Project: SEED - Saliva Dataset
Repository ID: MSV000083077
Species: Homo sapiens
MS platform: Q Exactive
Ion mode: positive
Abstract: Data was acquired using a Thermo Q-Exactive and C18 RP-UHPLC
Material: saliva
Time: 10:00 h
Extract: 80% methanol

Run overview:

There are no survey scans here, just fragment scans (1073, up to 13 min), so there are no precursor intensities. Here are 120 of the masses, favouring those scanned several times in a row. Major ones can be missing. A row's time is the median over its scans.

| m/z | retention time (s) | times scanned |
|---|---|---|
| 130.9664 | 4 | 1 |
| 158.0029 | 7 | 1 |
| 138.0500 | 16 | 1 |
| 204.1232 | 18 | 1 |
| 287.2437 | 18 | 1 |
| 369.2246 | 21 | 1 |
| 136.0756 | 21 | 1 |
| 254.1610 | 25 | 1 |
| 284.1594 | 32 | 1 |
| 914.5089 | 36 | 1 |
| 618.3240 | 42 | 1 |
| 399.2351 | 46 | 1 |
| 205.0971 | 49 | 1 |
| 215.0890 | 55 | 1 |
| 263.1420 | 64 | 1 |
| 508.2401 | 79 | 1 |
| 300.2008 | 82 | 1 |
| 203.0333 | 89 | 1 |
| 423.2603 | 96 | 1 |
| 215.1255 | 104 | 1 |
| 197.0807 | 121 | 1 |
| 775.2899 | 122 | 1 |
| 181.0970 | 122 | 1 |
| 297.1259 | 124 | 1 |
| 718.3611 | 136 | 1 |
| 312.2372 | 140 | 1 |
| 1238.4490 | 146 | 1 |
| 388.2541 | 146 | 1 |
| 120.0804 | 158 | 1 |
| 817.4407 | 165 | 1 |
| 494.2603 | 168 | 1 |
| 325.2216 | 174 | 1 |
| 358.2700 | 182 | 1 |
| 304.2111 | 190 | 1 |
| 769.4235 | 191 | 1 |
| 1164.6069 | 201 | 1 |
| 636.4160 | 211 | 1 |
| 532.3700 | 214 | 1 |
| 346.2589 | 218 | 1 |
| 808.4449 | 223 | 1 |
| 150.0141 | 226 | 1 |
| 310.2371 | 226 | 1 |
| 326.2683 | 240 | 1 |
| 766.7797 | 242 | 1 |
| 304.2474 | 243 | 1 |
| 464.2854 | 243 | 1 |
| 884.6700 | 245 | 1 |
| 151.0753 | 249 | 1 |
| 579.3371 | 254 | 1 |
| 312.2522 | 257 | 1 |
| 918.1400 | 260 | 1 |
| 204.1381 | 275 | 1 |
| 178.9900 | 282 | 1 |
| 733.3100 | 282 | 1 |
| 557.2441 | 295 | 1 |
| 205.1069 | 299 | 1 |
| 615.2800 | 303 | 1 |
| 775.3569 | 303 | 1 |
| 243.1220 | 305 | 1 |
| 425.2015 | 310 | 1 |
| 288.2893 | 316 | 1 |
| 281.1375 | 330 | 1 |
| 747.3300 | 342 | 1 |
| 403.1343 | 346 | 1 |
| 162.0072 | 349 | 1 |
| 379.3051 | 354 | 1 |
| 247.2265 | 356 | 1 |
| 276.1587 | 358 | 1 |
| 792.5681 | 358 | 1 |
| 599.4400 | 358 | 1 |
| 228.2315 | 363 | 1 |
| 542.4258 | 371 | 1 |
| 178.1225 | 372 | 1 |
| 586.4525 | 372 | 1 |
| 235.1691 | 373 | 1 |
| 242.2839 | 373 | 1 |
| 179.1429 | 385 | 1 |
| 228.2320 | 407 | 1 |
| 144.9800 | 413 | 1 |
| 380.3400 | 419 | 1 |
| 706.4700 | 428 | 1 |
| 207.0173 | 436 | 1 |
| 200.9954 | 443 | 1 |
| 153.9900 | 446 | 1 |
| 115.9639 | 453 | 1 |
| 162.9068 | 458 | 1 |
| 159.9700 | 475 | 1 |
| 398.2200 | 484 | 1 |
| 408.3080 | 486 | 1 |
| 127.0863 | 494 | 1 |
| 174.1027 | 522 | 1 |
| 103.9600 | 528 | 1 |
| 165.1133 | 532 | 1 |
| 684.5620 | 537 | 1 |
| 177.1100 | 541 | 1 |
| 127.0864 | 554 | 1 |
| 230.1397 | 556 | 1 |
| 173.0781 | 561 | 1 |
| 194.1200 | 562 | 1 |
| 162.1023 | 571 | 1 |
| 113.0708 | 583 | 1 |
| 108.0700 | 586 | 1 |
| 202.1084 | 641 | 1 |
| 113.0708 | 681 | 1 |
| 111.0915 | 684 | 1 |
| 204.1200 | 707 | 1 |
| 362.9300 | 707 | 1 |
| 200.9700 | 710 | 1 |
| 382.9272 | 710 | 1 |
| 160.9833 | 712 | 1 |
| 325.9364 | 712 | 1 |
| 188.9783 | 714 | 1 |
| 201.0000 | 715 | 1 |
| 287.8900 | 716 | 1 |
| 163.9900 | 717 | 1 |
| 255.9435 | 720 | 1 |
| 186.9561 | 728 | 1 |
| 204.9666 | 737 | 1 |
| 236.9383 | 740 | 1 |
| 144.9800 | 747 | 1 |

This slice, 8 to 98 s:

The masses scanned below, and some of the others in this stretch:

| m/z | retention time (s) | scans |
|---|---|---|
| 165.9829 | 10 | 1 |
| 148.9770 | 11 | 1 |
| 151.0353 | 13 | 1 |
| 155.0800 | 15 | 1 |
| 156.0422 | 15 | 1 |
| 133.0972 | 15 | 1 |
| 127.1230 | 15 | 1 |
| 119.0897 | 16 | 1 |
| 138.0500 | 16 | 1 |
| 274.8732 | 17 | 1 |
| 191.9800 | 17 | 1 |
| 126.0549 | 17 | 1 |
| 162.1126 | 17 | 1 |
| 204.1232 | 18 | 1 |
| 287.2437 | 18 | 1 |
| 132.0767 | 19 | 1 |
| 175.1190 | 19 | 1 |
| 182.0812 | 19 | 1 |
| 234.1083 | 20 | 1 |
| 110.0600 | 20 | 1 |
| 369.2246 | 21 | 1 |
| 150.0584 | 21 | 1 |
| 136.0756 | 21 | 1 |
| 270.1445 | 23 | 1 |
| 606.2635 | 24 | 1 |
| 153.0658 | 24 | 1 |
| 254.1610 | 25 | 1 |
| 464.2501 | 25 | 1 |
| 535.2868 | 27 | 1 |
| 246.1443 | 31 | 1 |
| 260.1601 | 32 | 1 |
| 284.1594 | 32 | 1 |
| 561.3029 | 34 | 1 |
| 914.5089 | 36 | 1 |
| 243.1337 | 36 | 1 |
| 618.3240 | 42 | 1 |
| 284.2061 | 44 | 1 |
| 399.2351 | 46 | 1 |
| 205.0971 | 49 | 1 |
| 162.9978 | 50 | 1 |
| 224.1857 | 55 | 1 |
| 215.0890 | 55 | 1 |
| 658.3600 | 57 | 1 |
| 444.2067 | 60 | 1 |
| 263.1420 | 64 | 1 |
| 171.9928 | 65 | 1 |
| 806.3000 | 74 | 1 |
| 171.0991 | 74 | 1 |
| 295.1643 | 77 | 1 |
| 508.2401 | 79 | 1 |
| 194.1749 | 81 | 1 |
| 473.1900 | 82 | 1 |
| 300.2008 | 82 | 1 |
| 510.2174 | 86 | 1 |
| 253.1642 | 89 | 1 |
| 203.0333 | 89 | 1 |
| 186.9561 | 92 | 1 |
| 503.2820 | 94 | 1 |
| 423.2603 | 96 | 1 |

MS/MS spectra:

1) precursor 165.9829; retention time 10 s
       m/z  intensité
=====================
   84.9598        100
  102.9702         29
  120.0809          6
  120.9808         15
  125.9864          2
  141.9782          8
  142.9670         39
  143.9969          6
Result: Reads as inorganic or metal-containing ion.

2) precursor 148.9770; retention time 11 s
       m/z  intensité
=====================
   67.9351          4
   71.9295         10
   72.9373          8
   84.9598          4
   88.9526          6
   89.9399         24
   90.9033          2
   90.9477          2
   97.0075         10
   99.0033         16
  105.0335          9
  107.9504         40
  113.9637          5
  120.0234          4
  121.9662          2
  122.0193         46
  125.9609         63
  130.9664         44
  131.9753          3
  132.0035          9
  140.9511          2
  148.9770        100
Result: Reads as iron adduct ion (FeC2H7NO3+).

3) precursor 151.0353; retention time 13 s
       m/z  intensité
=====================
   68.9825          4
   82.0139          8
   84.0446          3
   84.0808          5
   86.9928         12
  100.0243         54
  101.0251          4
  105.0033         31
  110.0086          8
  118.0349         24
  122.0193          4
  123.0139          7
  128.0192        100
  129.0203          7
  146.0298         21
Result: Reads as magnesium adduct ion (MgC5H7N2O2+).

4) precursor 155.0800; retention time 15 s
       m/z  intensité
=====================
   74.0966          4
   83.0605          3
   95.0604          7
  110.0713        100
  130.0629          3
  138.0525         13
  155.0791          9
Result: Best ion formula, uncertain: C5H12N2NaO2+.

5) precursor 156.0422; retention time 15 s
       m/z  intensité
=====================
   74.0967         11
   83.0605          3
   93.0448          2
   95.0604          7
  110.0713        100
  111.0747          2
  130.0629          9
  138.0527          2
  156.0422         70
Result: Reads as inorganic or metal-containing ion. This scan alone may not settle the call.

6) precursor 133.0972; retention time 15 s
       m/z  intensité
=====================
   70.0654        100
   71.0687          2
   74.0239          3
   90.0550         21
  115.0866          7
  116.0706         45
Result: [M+H]+ of C5H12N2O2, probably Ornithine, NCCCC(N)C(=O)O.
Peaks:
- 70.0654 C4H8N+
- 90.0550 C3H8NO2+
- 115.0866 C5H11N2O+
- 116.0706 C5H10NO2+
Chance of each structure for C5H12N2O2 [M+H]+:
- Ornithine, NCCCC(N)C(=O)O, p=0.82
- none of these, p=0.18

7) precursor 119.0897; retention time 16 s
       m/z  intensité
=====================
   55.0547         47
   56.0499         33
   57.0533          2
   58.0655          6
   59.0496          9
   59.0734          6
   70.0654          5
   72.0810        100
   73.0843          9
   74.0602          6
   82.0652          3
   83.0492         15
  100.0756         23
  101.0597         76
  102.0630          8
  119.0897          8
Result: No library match. No formula scored well.

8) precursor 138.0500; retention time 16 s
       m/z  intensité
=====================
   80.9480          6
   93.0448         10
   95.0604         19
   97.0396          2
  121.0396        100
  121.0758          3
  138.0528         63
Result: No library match. No formula scored well.

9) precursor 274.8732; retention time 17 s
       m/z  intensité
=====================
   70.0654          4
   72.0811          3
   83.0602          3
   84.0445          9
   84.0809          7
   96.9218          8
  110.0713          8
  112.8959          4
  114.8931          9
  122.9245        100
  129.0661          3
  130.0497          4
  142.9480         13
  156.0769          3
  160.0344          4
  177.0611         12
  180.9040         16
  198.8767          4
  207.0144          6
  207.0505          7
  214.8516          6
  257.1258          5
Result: Reads as inorganic or metal-containing ion. This scan alone may not settle the call.

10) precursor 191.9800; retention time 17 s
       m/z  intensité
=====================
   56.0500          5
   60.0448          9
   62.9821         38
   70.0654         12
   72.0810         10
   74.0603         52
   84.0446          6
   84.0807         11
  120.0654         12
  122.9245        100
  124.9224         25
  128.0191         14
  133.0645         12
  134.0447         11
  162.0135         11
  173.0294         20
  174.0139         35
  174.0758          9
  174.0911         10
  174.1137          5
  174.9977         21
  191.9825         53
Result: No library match. No formula scored well.

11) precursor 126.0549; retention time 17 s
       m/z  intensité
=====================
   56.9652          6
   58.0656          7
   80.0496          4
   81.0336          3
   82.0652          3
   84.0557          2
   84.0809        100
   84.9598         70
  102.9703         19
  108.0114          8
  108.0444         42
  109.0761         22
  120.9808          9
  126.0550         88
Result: Ion C6H8NO2+, likely [M+H]+ of C6H7NO2; structure open. Some main peaks are unassigned, so the spectrum may be mixed.

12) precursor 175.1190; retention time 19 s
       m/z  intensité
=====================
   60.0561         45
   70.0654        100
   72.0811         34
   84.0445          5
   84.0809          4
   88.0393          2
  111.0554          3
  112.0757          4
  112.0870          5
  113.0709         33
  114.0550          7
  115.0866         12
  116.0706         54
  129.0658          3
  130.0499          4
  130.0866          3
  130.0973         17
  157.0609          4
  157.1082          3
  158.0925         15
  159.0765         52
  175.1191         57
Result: The ion is C6H15N4O2+. Possibly formed in the source.
Peaks:
- 70.0654 C4H8N+
- 72.0811 C4H10N+
- 84.0445 C4H6NO+
- 112.0870 C5H10N3+
- 113.0709 C5H9N2O+
- 114.0550 C5H8NO2+
- 115.0866 C5H11N2O+
- 116.0706 C5H10NO2+
- 130.0973 C5H12N3O+
- 158.0925 C6H12N3O2+
- 175.1191 C6H15N4O2+ precursor

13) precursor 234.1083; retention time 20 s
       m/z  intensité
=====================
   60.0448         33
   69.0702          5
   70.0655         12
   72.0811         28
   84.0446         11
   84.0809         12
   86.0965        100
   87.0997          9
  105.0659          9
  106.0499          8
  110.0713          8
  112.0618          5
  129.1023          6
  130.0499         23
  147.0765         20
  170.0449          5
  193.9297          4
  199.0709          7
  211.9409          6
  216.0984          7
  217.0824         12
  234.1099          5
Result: Ion C8H16N3O5+, likely [M+H]+ of C8H15N3O5; structure open. Likely class: Carboxylic acids and derivatives.
Peaks:
- 60.0448 C2H6NO+
- 69.0702 C5H9+
- 70.0655 C4H8N+
- 72.0811 C4H10N+
- 84.0446 C4H6NO+
- 84.0809 C5H10N+
- 86.0965 C5H12N+
- 105.0659 C3H9N2O2+
- 106.0499 C3H8NO3+
- 110.0713 C5H8N3+
- 129.1023 C6H13N2O+
- 130.0499 C5H8NO3+
- 147.0765 C5H11N2O3+
- 170.0449 C7H8NO4+
- 199.0709 C8H11N2O4+
- 216.0984 C8H14N3O4+
- 217.0824 C8H13N2O5+
- 234.1099 C8H16N3O5+ precursor
Chance of each structure for C8H15N3O5 [M+H]+:
- Ser-Gln, NC(=O)CCC(NC(=O)C(N)CO)C(=O)O, p=0.16
- none of these, p=0.84

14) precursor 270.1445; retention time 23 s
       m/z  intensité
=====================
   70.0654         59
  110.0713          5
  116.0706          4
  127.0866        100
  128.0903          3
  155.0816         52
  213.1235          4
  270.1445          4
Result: The ion is C12H20N3O4+. Likely class: Polypeptides.
Peaks:
- 70.0654 C4H8N+
- 110.0713 C5H8N3+
- 116.0706 C5H10NO2+
- 127.0866 C6H11N2O+
- 155.0816 C7H11N2O2+
- 270.1445 C12H20N3O4+ precursor

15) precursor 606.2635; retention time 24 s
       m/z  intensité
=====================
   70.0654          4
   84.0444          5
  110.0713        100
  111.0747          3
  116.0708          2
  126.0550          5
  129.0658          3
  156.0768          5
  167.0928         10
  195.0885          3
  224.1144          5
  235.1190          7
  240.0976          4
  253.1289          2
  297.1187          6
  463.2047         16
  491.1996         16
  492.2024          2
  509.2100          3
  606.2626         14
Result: Ion C25H36N9O9+, likely [M+H]+ of C25H35N9O9; structure open. Likely class: Polypeptides.
Peaks:
- 70.0654 C4H8N+
- 84.0444 C4H6NO+
- 110.0713 C5H8N3+
- 126.0550 C6H8NO2+
- 156.0768 C6H10N3O2+
- 167.0928 C7H11N4O+
- 224.1144 C9H14N5O2+
- 235.1190 C11H15N4O2+
- 463.2047 C19H27N8O6+
- 606.2626 C25H36N9O9+ precursor
Chance of each structure for C25H35N9O9 [M+H]+:
- NC(=O)CCC(NC(=O)C1CCC(=O)N1)C(=O)NCC(=O)NCC(=O)NC(Cc1cnc[nH]1)C(=O)N1CCCC1C(=O)O (in silico), p=0.17
- none of these, p=0.83

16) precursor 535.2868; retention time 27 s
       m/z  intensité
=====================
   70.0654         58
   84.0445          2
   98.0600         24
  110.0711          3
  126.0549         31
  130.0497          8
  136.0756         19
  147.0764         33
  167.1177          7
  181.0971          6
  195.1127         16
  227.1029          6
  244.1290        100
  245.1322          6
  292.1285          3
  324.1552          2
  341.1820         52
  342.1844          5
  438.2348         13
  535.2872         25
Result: Ion C25H39N6O7+, likely [M+H]+ of C25H38N6O7; structure open. Likely class: Polypeptides.
Peaks:
- 70.0654 C4H8N+
- 98.0600 C5H8NO+
- 126.0549 C6H8NO2+
- 130.0497 C5H8NO3+
- 136.0756 C8H10NO+
- 147.0764 C5H11N2O3+
- 167.1177 C9H15N2O+
- 181.0971 C9H13N2O2+
- 195.1127 C10H15N2O2+
- 244.1290 C10H18N3O4+
- 341.1820 C15H25N4O5+
- 438.2348 C20H32N5O6+
- 535.2872 C25H39N6O7+ precursor
Chance of each structure for C25H38N6O7 [M+H]+:
- NC(=O)CCC(NC(=O)C1CCCN1C(=O)C1CCCN1C(=O)C1CCCN1C(=O)C1CCCN1)C(=O)O (in silico), p=0.19
- none of these, p=0.81

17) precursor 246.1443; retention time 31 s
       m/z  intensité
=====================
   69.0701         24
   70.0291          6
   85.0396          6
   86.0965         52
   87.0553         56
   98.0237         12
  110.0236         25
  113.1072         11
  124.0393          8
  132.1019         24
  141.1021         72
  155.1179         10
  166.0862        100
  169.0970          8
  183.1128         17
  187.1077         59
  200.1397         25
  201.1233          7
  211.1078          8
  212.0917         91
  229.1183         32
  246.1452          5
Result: Ion C10H20N3O4+, likely [M+H]+ of C10H19N3O4; structure open. Likely class: Carboxylic acids and derivatives.
Peaks:
- 69.0701 C5H9+
- 70.0291 C3H4NO+
- 85.0396 C3H5N2O+
- 86.0965 C5H12N+
- 87.0553 C3H7N2O+
- 98.0237 C4H4NO2+
- 110.0236 C5H4NO2+
- 113.1072 C6H13N2+
- 124.0393 C6H6NO2+
- 132.1019 C6H14NO2+
- 141.1021 C7H13N2O+
- 155.1179 C8H15N2O+
- 166.0862 C9H12NO2+
- 169.0970 C8H13N2O2+
- 183.1128 C9H15N2O2+
- 187.1077 C8H15N2O3+
- 200.1397 C9H18N3O2+
- 201.1233 C9H17N2O3+
- 211.1078 C10H15N2O3+
- 229.1183 C10H17N2O4+
- 246.1452 C10H20N3O4+ precursor
Chance of each structure for C10H19N3O4 [M+H]+:
- Asparaginyl-Isoleucine, CCC(C)C(NC(=O)C(N)CC(N)=O)C(=O)O, p=0.18
- Asn-Leu, CC(C)CC(NC(=O)C(N)CC(N)=O)C(=O)O, p=0.04
- none of these, p=0.78

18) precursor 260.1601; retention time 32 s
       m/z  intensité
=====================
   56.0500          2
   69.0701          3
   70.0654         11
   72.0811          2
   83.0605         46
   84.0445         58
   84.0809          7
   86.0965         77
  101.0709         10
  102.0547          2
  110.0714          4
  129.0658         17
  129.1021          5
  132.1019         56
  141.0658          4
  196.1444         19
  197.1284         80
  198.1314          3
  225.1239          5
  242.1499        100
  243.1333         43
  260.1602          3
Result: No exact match. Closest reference: gamma-Glutamylleucine, CC(C)CC(NC(=O)CCC(N)C(=O)O)C(=O)O ([M+H]+ 261.1445), shifted by -0.9840 (+HN -O). 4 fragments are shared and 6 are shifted. Ion C11H22N3O4+, neutral C11H21N3O4. The formula is firmer than the structure.
Peaks:
- 56.0500 C3H6N+
- 83.0605 C4H7N2+
- 84.0445 C4H6NO+
- 86.0965 C5H12N+
- 101.0709 C4H9N2O+
- 102.0547 C4H8NO2+
- 129.0658 C5H9N2O2+
- 132.1019 C6H14NO2+
- 141.0658 C6H9N2O2+
- 197.1284 C10H17N2O2+
- 242.1499 C11H20N3O3+
- 243.1333 C11H19N2O4+
- 260.1602 C11H22N3O4+ precursor

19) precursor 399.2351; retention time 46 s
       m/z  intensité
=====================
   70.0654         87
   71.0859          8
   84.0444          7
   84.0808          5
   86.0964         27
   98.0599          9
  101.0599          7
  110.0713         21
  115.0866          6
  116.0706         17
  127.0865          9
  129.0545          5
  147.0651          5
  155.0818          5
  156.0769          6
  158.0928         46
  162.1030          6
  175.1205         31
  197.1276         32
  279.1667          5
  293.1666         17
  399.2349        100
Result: Ion C17H31N6O5+, likely [M+H]+ of C17H30N6O5; structure open. Likely class: Polypeptides.
Peaks:
- 70.0654 C4H8N+
- 71.0859 C5H11+
- 84.0444 C4H6NO+
- 84.0808 C5H10N+
- 86.0964 C5H12N+
- 98.0599 C5H8NO+
- 101.0599 C5H9O2+
- 110.0713 C5H8N3+
- 115.0866 C5H11N2O+
- 116.0706 C5H10NO2+
- 127.0865 C6H11N2O+
- 129.0545 C6H9O3+
- 147.0651 C6H11O4+
- 155.0818 C7H11N2O2+
- 156.0769 C6H10N3O2+
- 158.0928 C6H12N3O2+
- 162.1030 C9H12N3+
- 197.1276 C10H17N2O2+
- 279.1667 C10H23N4O5+
- 399.2349 C17H31N6O5+ precursor
Chance of each structure for C17H30N6O5 [M+H]+:
- Pyroglutamylisoleucylarginine, CCC(C)C(NC(=O)C1CCC(=O)N1)C(=O)NC(CCCN=C(N)N)C(=O)O, p=0.21
- CC(C)CC(NC(=O)C1CCC(=O)N1)C(=O)NC(CCCN=C(N)N)C(=O)O, p=0.13
- none of these, p=0.66

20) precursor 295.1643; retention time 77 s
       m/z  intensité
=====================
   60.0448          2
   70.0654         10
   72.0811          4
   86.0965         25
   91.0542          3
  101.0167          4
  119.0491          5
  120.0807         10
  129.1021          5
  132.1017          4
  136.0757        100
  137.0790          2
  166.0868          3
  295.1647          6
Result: H-Tyr-Leu-OH, C15H22N2O4, [M+H]+, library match (level 2). SMILES CC(C)CC(NC(=O)C(N)Cc1ccc(O)cc1)C(=O)O Isomers are not excluded.
Peaks:
- 70.0654 C4H8N+
- 72.0811 C4H10N+
- 86.0965 C5H12N+
- 91.0542 C7H7+
- 119.0491 C8H7O+
- 120.0807 C8H10N+
- 129.1021 C6H13N2O+
- 132.1017 C6H14NO2+
- 136.0757 C8H10NO+
- 166.0868 C9H12NO2+
- 295.1647 C15H23N2O4+ precursor

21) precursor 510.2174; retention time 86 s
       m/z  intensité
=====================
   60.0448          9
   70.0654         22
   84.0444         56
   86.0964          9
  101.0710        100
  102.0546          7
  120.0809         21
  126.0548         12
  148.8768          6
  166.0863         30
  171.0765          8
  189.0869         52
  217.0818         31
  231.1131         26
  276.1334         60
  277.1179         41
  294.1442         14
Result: Ion C22H32N5O9+, likely [M+H]+ of C22H31N5O9; structure open.
Peaks:
- 60.0448 C2H6NO+
- 70.0654 C4H8N+
- 84.0444 C4H6NO+
- 86.0964 C5H12N+
- 101.0710 C4H9N2O+
- 102.0546 C4H8NO2+
- 120.0809 C8H10N+
- 126.0548 C6H8NO2+
- 166.0863 C9H12NO2+
- 171.0765 C7H11N2O3+
- 189.0869 C7H13N2O4+
- 217.0818 C8H13N2O5+
- 231.1131 C13H15N2O2+
- 276.1334 C14H18N3O3+
- 277.1179 C14H17N2O4+
- 294.1442 C14H20N3O4+
Chance of each structure for C22H31N5O9 [M+H]+:
- NC(=O)CCC(NC(=O)C(CCC(=O)O)NC(=O)C(N)CO)C(=O)NC(Cc1ccccc1)C(=O)O (in silico), p=0.17
- none of these, p=0.83

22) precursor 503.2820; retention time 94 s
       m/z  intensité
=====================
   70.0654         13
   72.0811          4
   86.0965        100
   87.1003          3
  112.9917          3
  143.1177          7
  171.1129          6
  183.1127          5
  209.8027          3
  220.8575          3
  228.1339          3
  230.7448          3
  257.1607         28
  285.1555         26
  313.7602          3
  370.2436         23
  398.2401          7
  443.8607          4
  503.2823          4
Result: Ion C21H39N6O8+, likely [M+H]+ of C21H38N6O8; structure open. Likely class: Polypeptides.
Peaks:
- 70.0654 C4H8N+
- 86.0965 C5H12N+
- 143.1177 C7H15N2O+
- 171.1129 C8H15N2O2+
- 183.1127 C9H15N2O2+
- 257.1607 C11H21N4O3+
- 398.2401 C18H32N5O5+
- 503.2823 C21H39N6O8+ precursor

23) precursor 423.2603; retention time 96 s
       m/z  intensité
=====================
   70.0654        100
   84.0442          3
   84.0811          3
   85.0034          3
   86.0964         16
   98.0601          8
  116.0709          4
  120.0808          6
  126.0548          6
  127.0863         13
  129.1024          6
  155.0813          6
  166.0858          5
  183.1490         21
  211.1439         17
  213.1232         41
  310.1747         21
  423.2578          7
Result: Ion C21H35N4O5+, likely [M+H]+ of C21H34N4O5; structure open. Likely class: Polypeptides.
Peaks:
- 70.0654 C4H8N+
- 86.0964 C5H12N+
- 98.0601 C5H8NO+
- 116.0709 C5H10NO2+
- 120.0808 C8H10N+
- 126.0548 C6H8NO2+
- 127.0863 C6H11N2O+
- 129.1024 C6H13N2O+
- 155.0813 C7H11N2O2+
- 166.0858 C9H12NO2+
- 183.1490 C10H19N2O+
- 211.1439 C11H19N2O2+
- 213.1232 C10H17N2O3+
- 310.1747 C15H24N3O4+
- 423.2578 C21H35N4O5+ precursor
Chance of each structure for C21H34N4O5 [M+H]+:
- CC(C)CC(N)C(=O)N1CCCC1C(=O)N1CCCC1C(=O)N1CCCC1C(=O)O (in silico), p=0.12
- CCC(C)C(N)C(=O)N1CCCC1C(=O)N1CCCC1C(=O)N1CCCC1C(=O)O (in silico), p=0.09
- none of these, p=0.79

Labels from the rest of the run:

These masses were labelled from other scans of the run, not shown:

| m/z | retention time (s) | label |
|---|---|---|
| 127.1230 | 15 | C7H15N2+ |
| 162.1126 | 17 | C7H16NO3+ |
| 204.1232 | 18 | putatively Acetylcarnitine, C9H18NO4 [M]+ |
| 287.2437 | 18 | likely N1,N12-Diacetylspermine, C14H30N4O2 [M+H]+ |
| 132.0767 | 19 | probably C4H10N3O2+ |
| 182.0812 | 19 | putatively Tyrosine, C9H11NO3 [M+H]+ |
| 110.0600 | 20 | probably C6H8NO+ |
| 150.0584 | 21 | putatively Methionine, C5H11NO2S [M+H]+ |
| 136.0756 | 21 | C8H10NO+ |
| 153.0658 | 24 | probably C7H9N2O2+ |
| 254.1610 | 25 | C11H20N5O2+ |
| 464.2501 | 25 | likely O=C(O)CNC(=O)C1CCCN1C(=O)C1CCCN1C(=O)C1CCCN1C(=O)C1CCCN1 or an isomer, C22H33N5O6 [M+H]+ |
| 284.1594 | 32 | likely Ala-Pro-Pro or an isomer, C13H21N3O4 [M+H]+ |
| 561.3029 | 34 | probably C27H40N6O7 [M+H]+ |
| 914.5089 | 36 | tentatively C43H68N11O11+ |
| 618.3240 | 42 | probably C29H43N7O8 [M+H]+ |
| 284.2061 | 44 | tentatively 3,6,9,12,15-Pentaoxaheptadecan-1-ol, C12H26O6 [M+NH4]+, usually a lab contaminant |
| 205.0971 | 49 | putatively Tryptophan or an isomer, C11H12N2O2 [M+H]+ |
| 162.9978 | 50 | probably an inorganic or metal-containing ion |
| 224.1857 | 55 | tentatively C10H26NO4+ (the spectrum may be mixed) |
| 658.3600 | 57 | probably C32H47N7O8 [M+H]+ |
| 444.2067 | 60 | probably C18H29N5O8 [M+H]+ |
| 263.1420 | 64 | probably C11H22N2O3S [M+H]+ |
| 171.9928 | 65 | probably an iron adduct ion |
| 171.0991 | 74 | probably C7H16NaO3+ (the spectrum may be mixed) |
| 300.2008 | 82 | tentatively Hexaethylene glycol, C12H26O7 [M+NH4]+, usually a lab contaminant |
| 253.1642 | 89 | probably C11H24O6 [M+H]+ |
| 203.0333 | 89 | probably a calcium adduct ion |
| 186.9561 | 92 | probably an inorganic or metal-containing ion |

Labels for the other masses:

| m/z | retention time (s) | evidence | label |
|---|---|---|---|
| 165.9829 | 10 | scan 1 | probably an inorganic or metal-containing ion |
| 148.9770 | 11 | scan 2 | probably an iron adduct ion |
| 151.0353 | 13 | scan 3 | probably a magnesium adduct ion |
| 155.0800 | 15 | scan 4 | tentatively C5H12N2NaO2+ |
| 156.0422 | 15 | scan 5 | probably an inorganic or metal-containing ion |
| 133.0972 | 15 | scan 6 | likely Ornithine, C5H12N2O2 [M+H]+ |
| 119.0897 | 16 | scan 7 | no label |
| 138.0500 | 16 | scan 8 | no label |
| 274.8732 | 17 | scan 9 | probably an inorganic or metal-containing ion |
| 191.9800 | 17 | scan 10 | no label |
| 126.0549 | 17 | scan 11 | probably C6H7NO2 [M+H]+ (the spectrum may be mixed) |
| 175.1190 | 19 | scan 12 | C6H15N4O2+ |
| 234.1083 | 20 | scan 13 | probably C8H15N3O5 [M+H]+ |
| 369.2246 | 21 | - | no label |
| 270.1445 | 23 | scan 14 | C12H20N3O4+ |
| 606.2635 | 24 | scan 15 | probably C25H35N9O9 [M+H]+ |
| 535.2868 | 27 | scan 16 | probably C25H38N6O7 [M+H]+ |
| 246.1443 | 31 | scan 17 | probably C10H19N3O4 [M+H]+ |
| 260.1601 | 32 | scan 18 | probably C11H21N3O4 [M+H]+ |
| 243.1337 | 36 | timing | probably [M+H-NH3]+ of the molecule that gives 260.1601 (C11H21N3O4) |
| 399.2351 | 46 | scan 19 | probably C17H30N6O5 [M+H]+ |
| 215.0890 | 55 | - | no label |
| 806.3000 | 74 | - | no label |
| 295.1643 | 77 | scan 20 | putatively H-Tyr-Leu-OH or an isomer, C15H22N2O4 [M+H]+ |
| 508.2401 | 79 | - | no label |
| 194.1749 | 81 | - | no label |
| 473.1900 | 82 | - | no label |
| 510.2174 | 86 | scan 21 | probably C22H31N5O9 [M+H]+ |
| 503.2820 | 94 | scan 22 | probably C21H38N6O8 [M+H]+ |
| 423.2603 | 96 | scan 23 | probably C21H34N4O5 [M+H]+ |

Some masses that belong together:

- At 32 s, 2 masses probably come from one molecule, C11H21N3O4: 260.1601 [M+H]+ and 243.1337 [M+H-NH3]+.